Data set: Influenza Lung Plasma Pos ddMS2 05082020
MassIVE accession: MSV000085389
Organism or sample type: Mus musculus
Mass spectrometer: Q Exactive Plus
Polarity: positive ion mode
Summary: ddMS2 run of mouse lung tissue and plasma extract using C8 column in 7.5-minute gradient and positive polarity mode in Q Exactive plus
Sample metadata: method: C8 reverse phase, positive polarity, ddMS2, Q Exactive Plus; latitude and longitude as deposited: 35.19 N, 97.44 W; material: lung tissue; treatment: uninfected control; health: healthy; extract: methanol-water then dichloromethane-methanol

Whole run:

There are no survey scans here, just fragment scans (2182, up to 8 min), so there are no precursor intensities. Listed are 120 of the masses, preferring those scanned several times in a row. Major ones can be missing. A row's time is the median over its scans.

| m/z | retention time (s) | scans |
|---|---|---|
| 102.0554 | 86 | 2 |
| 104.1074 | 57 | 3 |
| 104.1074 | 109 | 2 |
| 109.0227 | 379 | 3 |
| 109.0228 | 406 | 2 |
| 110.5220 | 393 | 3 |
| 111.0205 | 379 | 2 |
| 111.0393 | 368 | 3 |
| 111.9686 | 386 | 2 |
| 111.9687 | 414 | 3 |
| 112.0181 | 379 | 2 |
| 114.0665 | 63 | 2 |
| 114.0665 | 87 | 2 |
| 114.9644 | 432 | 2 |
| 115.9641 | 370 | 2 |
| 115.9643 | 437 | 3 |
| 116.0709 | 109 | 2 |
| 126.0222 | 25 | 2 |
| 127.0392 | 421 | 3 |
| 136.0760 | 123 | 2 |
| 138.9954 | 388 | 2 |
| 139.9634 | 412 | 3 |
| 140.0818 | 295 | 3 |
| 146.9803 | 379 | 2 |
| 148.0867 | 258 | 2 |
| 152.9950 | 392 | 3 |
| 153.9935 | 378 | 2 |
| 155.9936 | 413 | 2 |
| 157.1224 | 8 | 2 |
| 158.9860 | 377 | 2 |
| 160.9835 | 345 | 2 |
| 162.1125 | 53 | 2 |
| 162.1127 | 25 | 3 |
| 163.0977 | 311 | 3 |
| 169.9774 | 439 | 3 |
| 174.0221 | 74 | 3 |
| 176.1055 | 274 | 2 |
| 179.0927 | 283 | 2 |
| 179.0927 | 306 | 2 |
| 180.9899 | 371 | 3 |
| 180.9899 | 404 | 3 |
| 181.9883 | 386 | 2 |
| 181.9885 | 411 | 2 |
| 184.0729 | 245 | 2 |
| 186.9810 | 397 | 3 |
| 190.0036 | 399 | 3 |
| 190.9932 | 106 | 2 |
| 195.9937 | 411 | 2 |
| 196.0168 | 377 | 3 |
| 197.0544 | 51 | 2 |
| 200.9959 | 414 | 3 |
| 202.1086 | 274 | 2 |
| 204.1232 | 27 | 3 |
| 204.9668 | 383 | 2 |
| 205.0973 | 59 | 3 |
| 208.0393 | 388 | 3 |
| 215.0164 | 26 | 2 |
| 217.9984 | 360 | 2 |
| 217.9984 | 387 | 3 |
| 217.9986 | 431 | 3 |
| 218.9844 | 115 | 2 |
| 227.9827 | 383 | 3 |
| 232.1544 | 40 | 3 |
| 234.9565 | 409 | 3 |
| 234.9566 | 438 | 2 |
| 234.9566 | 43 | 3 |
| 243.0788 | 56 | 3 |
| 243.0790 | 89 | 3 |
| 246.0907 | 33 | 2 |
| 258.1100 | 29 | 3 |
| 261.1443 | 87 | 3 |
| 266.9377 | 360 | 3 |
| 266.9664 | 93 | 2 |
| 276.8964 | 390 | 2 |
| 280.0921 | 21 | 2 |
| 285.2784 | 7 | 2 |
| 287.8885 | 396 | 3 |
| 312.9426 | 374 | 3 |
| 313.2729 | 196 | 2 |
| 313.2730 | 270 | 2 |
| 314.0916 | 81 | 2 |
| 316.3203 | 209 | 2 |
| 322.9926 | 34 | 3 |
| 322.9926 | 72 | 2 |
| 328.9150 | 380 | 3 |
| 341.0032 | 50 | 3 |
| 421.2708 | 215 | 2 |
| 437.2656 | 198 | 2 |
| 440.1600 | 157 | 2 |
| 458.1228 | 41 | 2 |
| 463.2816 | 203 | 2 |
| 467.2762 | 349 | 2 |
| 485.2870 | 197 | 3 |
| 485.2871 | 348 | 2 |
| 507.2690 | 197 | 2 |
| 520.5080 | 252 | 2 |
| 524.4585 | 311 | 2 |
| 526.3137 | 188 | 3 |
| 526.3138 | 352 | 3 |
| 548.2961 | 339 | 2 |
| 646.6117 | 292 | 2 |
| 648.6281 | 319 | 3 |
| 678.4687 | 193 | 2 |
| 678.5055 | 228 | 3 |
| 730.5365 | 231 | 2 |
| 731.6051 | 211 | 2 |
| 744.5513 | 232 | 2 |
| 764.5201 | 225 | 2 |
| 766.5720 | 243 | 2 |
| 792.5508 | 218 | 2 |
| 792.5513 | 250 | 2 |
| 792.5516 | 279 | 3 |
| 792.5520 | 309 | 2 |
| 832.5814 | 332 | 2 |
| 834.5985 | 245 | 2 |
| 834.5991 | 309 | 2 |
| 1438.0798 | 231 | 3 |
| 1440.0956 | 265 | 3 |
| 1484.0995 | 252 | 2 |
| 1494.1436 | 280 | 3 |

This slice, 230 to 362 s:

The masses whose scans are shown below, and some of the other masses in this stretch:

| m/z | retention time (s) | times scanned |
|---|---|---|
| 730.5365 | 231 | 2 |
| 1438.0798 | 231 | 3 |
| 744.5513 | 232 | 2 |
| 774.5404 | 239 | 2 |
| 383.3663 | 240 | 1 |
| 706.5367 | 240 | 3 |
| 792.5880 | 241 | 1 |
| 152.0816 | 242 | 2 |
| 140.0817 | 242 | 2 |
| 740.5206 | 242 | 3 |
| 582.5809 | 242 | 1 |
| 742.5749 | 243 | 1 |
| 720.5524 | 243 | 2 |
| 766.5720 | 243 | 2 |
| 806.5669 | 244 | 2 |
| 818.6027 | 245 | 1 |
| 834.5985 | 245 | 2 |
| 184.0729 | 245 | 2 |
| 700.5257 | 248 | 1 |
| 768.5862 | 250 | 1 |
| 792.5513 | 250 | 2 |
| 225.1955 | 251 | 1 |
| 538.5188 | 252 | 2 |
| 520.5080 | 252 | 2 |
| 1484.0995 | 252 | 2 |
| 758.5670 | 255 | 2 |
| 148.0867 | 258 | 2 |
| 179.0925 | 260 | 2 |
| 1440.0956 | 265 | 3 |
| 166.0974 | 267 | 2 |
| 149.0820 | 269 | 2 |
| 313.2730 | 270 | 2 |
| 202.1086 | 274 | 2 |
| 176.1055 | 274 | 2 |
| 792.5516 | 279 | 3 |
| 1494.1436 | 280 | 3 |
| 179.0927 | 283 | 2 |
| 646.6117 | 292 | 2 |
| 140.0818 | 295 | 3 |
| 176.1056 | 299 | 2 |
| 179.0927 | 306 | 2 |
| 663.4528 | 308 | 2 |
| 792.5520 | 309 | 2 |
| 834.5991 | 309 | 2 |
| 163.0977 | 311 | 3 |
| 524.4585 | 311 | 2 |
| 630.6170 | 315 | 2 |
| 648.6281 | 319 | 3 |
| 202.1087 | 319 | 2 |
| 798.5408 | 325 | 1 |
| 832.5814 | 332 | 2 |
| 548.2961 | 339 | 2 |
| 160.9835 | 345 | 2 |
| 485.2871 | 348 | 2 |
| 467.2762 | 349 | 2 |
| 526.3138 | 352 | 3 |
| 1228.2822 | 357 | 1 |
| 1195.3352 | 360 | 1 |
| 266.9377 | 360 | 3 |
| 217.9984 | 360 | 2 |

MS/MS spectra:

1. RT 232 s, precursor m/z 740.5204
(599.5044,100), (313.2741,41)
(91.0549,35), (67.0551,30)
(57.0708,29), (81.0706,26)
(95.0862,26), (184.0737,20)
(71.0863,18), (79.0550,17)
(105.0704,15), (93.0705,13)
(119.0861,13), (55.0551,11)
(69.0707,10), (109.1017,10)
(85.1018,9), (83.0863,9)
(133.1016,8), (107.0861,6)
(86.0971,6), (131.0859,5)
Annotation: Ion formula C41H75NO8P+; adduct and structure open. Estimated probability 1.00. Likely class: Glycerophospholipids.
Annotated peaks: 599.5044: C39H67O4+; 313.2741: C19H37O3+; 184.0737: C5H15NO4P+; 133.1016: C10H13+; 131.0859: C10H11+; 119.0861: C9H11+; 109.1017: C8H13+; 107.0861: C8H11+; 105.0704: C8H9+; 95.0862: C7H11+; 93.0705: C7H9+; 91.0549: C7H7+; 86.0971: C5H12N+; 85.1018: C6H13+; 83.0863: C6H11+; 81.0706: C6H9+; 79.0550: C6H7+; 71.0863: C5H11+; 69.0707: C5H9+; 67.0551: C5H7+; 57.0708: C4H9+; 55.0551: C4H7+

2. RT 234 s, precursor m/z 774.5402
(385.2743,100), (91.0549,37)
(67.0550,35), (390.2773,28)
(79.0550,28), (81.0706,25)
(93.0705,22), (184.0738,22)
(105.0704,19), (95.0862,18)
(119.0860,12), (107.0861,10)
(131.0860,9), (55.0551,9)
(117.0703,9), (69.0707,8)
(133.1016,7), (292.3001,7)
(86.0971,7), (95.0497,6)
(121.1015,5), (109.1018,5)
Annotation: Ion formula C45H77NO7P+; adduct and structure open. Estimated probability 0.94. Likely class: Glycerophospholipids.
Annotated peaks: 390.2773: C20H41NO4P+; 292.3001: C20H38N+; 184.0738: C5H15NO4P+; 133.1016: C10H13+; 131.0860: C10H11+; 121.1015: C9H13+; 119.0860: C9H11+; 117.0703: C9H9+; 109.1018: C8H13+; 107.0861: C8H11+; 105.0704: C8H9+; 95.0862: C7H11+; 95.0497: C6H7O+; 93.0705: C7H9+; 91.0549: C7H7+; 86.0971: C5H12N+; 81.0706: C6H9+; 79.0550: C6H7+; 69.0707: C5H9+; 67.0550: C5H7+; 55.0551: C4H7+

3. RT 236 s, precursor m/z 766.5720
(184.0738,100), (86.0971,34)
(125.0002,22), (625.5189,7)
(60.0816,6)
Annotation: ether phosphatidylcholine; PC O-36:5; C44H80NO7P; [M+H]+.
Annotated peaks: 625.5189: C34H74O7P+; 184.0738: C5H15NO4P+; 125.0002: C2H6O4P+; 86.0971: C5H12N+; 60.0816: C3H10N+

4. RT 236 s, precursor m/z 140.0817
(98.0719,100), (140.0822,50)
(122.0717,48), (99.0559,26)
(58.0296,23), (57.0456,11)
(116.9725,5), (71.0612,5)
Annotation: C6H10N3O+; most likely C6H9N3O as [M+H]+. No structure assigned. Estimated probability 0.99. Likely class: Organonitrogen compounds.
Annotated peaks: 140.0822: precursor; 122.0717: C6H8N3+ (loss of H2O); 99.0559: C4H7N2O+ (loss of C2H3N); 98.0719: C4H8N3+ (loss of C2H2O); 71.0612: C3H7N2+ (loss of C3H3NO); 58.0296: C2H4NO+ (loss of C4H6N2); 57.0456: C2H5N2+ (loss of C4H5NO)
Ranked candidates for C6H9N3O [M+H]+: N-(1-methylpyrazol-4-yl)acetamide, CC(=O)Nc1cnn(C)c1, p=7%; N-(2-methyl-1H-imidazol-5-yl)acetamide, CC(=O)Nc1cnc(C)[nH]1, p=6%; other, p=87%

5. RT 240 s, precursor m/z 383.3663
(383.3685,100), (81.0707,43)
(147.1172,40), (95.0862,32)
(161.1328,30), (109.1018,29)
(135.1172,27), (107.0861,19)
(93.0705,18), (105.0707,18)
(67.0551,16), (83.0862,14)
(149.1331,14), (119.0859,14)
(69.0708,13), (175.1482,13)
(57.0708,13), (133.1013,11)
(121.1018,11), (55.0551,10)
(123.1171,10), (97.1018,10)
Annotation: Ion formula C28H47+; adduct and structure open. Estimated probability 1.00. Likely class: Steroids and steroid derivatives.
Annotated peaks: 383.3685: precursor; 175.1482: C13H19+; 161.1328: C12H17+; 149.1331: C11H17+; 147.1172: C11H15+; 135.1172: C10H15+; 133.1013: C10H13+; 123.1171: C9H15+; 121.1018: C9H13+; 119.0859: C9H11+; 109.1018: C8H13+; 107.0861: C8H11+; 105.0707: C8H9+; 97.1018: C7H13+; 95.0862: C7H11+; 93.0705: C7H9+; 83.0862: C6H11+; 81.0707: C6H9+; 69.0708: C5H9+; 67.0551: C5H7+; 57.0708: C4H9+; 55.0551: C4H7+
Ranked candidates: Campesterol, CC(C)C(C)CCC(C)C1CCC2C3CC=C4CC(O)CCC4(C)C3CCC12C as [M+H-H2O]+, p=26%; 6alpha-hydroxycampestanol, CC(C)C(C)CCC(C)C1CCC2C3CC(O)C4CC(O)CCC4(C)C3CCC12C as [M+H-2H2O]+, p=4%; other, p=70%

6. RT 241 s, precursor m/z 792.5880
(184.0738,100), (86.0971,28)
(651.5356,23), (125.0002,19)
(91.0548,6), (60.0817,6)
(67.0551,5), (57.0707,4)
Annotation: [M+H]+ of PC O-38:6, C46H82NO7P (rule-based lipid annotation).
Annotated peaks: 184.0738: C5H15NO4P+; 125.0002: C2H6O4P+; 91.0548: C7H7+; 86.0971: C5H12N+; 67.0551: C5H7+; 60.0817: C3H10N+; 57.0707: C4H9+

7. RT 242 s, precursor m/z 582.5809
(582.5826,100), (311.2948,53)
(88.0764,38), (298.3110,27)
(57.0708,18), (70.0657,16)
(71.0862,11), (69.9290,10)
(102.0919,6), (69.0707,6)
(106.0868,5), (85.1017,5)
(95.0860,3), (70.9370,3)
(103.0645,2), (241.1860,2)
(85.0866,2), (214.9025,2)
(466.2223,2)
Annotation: Ion formula C37H76NO3+; adduct and structure open. Estimated probability 0.98.
Annotated peaks: 582.5826: precursor; 311.2948: C20H39O2+; 298.3110: C19H40NO+; 95.0860: C7H11+; 85.1017: C6H13+; 71.0862: C5H11+; 69.0707: C5H9+; 57.0708: C4H9+

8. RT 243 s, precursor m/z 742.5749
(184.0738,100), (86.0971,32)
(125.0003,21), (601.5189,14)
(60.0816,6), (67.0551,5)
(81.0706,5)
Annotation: [M+H]+ of PC O-34:3, C42H80NO7P (rule-based lipid annotation). Sum composition; the individual chains are not resolved.
Annotated peaks: 184.0738: C5H15NO4P+; 125.0003: C2H6O4P+; 86.0971: C5H12N+; 81.0706: C6H9+; 67.0551: C5H7+; 60.0816: C3H10N+

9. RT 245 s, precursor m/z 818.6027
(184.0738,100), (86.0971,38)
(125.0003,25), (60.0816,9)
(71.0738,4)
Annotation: Lipid: PC O-40:7 (C48H84NO7P, [M+H]+). Sum composition; the individual chains are not resolved.
Annotated peaks: 184.0738: C5H15NO4P+; 125.0003: C2H6O4P+; 86.0971: C5H12N+; 60.0816: C3H10N+

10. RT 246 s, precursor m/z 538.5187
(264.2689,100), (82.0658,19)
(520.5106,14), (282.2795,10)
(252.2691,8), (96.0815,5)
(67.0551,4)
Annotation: Lipid: Cer 18:1;O2/16:0 (C34H67NO3, [M+H]+).
Annotated peaks: 520.5106: C34H66NO2+ (loss of H2O); 282.2795: C18H36NO+; 264.2689: C18H34N+; 252.2691: C17H34N+; 96.0815: C6H10N+; 82.0658: C5H8N+; 67.0551: C5H7+

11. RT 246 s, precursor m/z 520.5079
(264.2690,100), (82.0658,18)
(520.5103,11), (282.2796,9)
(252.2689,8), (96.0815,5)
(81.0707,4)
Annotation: Comes out with scan 10, and the two masses fit one molecule, C34H67NO3, as [M+H]+ there and [M+H-H2O]+ here. Level 3: Cer 18:1;O2/16:0 | C34H67NO3 | [M+H-H2O]+.
Annotated peaks: 520.5103: precursor; 282.2796: C18H36NO+; 264.2690: C18H34N+; 252.2689: C17H34N+; 96.0815: C6H10N+; 82.0658: C5H8N+; 81.0707: C6H9+

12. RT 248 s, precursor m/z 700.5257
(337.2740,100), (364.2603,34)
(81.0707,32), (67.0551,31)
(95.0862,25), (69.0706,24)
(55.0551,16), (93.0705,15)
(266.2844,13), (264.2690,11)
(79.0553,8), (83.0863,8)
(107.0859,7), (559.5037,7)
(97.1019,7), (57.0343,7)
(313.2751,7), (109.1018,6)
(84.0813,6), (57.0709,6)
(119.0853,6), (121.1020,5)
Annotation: C39H75NO7P+; most likely C39H74NO7P as [M+H]+. No structure assigned. Estimated probability 0.98. Likely class: Glycerophospholipids.
Annotated peaks: 337.2740: C21H37O3+; 313.2751: C19H37O3+; 266.2844: C18H36N+; 264.2690: C18H34N+; 121.1020: C9H13+; 119.0853: C9H11+; 109.1018: C8H13+; 107.0859: C8H11+; 97.1019: C7H13+; 95.0862: C7H11+; 93.0705: C7H9+; 84.0813: C5H10N+; 83.0863: C6H11+; 81.0707: C6H9+; 79.0553: C6H7+; 69.0706: C5H9+; 67.0551: C5H7+; 57.0709: C4H9+; 57.0343: C3H5O+; 55.0551: C4H7+

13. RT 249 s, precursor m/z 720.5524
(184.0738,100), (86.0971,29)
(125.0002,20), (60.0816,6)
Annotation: phosphatidylcholine; PC 31:0; C39H78NO8P; [M+H]+. Sum composition; the individual chains are not resolved.
Annotated peaks: 184.0738: C5H15NO4P+; 125.0002: C2H6O4P+; 86.0971: C5H12N+; 60.0816: C3H10N+

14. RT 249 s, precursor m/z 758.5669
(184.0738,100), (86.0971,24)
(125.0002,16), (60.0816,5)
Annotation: Level 3: PC 34:2 | C42H80NO8P | [M+H]+.
Annotated peaks: 184.0738: C5H15NO4P+; 125.0002: C2H6O4P+; 86.0971: C5H12N+; 60.0816: C3H10N+

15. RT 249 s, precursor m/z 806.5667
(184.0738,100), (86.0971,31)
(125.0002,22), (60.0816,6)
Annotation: Lipid: PC 38:6 (C46H80NO8P, [M+H]+).
Annotated peaks: 184.0738: C5H15NO4P+; 125.0002: C2H6O4P+; 86.0971: C5H12N+; 60.0816: C3H10N+

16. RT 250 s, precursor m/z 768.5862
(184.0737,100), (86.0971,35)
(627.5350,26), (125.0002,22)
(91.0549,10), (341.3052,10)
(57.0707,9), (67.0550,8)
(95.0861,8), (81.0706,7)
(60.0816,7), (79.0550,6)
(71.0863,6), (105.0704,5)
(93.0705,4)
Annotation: ether phosphatidylcholine; PC O-36:4; C44H82NO7P; [M+H]+.
Annotated peaks: 627.5350: C41H71O4+; 341.3052: C21H41O3+; 184.0737: C5H15NO4P+; 125.0002: C2H6O4P+; 105.0704: C8H9+; 95.0861: C7H11+; 93.0705: C7H9+; 91.0549: C7H7+; 86.0971: C5H12N+; 81.0706: C6H9+; 79.0550: C6H7+; 71.0863: C5H11+; 67.0550: C5H7+; 60.0816: C3H10N+; 57.0707: C4H9+

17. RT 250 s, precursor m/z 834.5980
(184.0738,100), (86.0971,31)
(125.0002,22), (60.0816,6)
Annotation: Fragments are those of a phosphatidylcholine. Mass fits PC 40:6, C48H84NO8P, as [M+H]+.
Annotated peaks: 184.0738: C5H15NO4P+; 125.0002: C2H6O4P+; 86.0971: C5H12N+; 60.0816: C3H10N+

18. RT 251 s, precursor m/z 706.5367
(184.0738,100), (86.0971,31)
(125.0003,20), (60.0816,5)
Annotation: Lipid: PC 30:0 (C38H76NO8P, [M+H]+).
Annotated peaks: 184.0738: C5H15NO4P+; 125.0003: C2H6O4P+; 86.0971: C5H12N+; 60.0816: C3H10N+

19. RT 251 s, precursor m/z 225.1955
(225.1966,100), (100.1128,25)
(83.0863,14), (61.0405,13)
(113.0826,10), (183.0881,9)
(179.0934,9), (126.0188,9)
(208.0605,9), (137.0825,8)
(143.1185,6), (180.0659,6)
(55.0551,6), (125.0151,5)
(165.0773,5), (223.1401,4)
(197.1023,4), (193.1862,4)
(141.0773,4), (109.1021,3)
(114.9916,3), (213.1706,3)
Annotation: C13H24N2O, seen as [M+H]+; assigned to Dicyclohexylurea, O=C(NC1CCCCC1)NC1CCCCC1.

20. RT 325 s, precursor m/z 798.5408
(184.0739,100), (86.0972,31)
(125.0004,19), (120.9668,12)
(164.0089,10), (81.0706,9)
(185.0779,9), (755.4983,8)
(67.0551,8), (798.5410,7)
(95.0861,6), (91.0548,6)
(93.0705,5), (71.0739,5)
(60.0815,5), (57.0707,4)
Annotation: Ion formula C45H78NNaO7P+; adduct and structure open. Estimated probability 0.96. Likely class: Glycerophospholipids. Another ion of the same compound would help confirm this.
Annotated peaks: 798.5410: precursor; 164.0089: C2H8NNaO4P+; 95.0861: C7H11+; 93.0705: C7H9+; 91.0548: C7H7+; 86.0972: C5H12N+; 81.0706: C6H9+; 67.0551: C5H7+; 60.0815: C3H10N+; 57.0707: C4H9+

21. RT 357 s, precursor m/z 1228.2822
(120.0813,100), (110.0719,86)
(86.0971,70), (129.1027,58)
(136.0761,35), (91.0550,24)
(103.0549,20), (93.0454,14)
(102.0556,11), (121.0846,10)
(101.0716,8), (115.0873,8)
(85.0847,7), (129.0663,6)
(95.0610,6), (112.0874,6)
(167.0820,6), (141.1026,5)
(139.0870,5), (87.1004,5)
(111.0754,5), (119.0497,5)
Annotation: Small ions: 129.0663 C5H9N2O2+, 120.0813 C8H10N+, 115.0873 C5H11N2O+, 112.0874 C5H10N3+, 110.0719 C5H8N3+, 103.0549 C8H7+, 102.0556 C4H8NO2+, 101.0716 C4H9N2O+, 95.0610 C5H7N2+, 93.0454 C5H5N2+, 91.0550 C7H7+, 86.0971 C5H12N+. Often a marker: 120.0813 (phenylalanine immonium), 110.0719 (histidine immonium), 91.0550 (benzyl or tropylium); isomers are possible.

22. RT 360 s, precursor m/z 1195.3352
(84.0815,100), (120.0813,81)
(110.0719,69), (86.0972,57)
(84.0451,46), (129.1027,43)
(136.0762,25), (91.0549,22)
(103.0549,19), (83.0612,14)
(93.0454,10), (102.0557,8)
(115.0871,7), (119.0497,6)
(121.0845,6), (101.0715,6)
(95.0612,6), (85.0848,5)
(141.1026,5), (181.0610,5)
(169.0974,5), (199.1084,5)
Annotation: Small ions: 120.0813 C8H10N+, 115.0871 C5H11N2O+, 110.0719 C5H8N3+, 103.0549 C8H7+, 102.0557 C4H8NO2+, 101.0715 C4H9N2O+, 95.0612 C5H7N2+, 93.0454 C5H5N2+, 91.0549 C7H7+, 86.0972 C5H12N+, 84.0815 C5H10N+, 84.0451 C4H6NO+, 83.0612 C4H7N2+. Often a marker: 120.0813 (phenylalanine immonium), 110.0719 (histidine immonium), 91.0549 (benzyl or tropylium); isomers are possible.

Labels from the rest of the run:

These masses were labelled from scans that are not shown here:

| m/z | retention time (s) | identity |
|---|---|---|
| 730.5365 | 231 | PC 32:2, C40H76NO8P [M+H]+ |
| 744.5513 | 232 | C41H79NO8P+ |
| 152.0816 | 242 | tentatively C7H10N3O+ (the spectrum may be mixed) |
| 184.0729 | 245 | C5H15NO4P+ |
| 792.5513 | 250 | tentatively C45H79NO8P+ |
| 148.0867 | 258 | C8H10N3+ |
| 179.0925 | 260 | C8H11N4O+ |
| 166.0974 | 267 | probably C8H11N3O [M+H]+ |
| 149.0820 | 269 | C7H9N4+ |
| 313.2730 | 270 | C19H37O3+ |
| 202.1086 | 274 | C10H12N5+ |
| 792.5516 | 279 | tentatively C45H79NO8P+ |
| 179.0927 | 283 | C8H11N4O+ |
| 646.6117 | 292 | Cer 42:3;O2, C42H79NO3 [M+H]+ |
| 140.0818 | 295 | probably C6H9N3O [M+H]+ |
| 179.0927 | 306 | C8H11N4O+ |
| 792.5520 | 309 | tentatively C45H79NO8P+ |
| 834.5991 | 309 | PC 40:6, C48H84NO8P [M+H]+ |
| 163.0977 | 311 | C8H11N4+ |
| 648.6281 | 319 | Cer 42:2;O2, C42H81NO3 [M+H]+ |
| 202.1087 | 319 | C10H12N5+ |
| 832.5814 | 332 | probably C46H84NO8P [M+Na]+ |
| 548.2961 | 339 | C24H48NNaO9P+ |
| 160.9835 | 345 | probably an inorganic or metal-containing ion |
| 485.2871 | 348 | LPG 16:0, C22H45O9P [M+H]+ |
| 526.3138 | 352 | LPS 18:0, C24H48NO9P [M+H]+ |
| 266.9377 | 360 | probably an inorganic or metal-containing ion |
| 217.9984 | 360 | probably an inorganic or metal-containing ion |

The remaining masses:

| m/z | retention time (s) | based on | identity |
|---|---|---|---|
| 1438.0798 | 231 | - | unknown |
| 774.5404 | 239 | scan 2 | C45H77NO7P+ |
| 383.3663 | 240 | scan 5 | C28H47+ |
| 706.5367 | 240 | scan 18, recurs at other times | PC 30:0, C38H76NO8P [M+H]+ (perhaps background, or a peak's tail) |
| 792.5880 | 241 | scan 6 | PC O-38:6, C46H82NO7P [M+H]+ |
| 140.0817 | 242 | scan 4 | probably C6H9N3O [M+H]+ |
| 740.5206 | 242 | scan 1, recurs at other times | C41H75NO8P+ (perhaps background, or a peak's tail) |
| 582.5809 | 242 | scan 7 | C37H76NO3+ |
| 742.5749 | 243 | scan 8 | PC O-34:3, C42H80NO7P [M+H]+ |
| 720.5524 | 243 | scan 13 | PC 31:0, C39H78NO8P [M+H]+ |
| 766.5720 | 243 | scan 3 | PC O-36:5, C44H80NO7P [M+H]+ |
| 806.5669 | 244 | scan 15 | PC 38:6, C46H80NO8P [M+H]+ |
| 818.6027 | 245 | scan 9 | PC O-40:7, C48H84NO7P [M+H]+ |
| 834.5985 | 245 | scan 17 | PC 40:6, C48H84NO8P [M+H]+ |
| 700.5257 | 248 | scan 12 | probably C39H74NO7P [M+H]+ |
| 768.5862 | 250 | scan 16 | PC O-36:4, C44H82NO7P [M+H]+ |
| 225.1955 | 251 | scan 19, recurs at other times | likely Dicyclohexylurea, C13H24N2O [M+H]+, usually a lab contaminant (perhaps background, or a peak's tail) |
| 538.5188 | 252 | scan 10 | Cer 18:1;O2/16:0, C34H67NO3 [M+H]+ |
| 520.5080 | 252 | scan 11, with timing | probably [M+H-H2O]+ of the molecule that gives 538.5188 (Cer 18:1;O2/16:0) |
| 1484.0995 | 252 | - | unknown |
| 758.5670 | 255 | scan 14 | PC 34:2, C42H80NO8P [M+H]+ |
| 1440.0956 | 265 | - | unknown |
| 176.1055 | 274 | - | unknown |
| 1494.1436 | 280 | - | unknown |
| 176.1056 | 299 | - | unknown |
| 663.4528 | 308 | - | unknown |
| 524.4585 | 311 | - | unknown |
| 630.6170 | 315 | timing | probably [M+H-H2O]+ of the molecule that gives 648.6281 (Cer 42:2;O2) |
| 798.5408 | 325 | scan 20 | probably C45H78NNaO7P+ |
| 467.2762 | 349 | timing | probably [M+H-H2O]+ of the molecule that gives 485.2871 (LPG 16:0) |
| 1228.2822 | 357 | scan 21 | unknown |
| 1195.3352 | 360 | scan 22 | unknown |

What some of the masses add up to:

- At 252 s, 2 masses probably come from one molecule, Cer 18:1;O2/16:0 (C34H67NO3): 538.5188 [M+H]+ and 520.5080 [M+H-H2O]+.
- At 319 s, 2 masses probably come from one molecule, Cer 42:2;O2 (C42H81NO3): 648.6281 [M+H]+ and 630.6170 [M+H-H2O]+.
- At 348 s, 2 masses probably come from one molecule, LPG 16:0 (C22H45O9P): 485.2871 [M+H]+ and 467.2762 [M+H-H2O]+.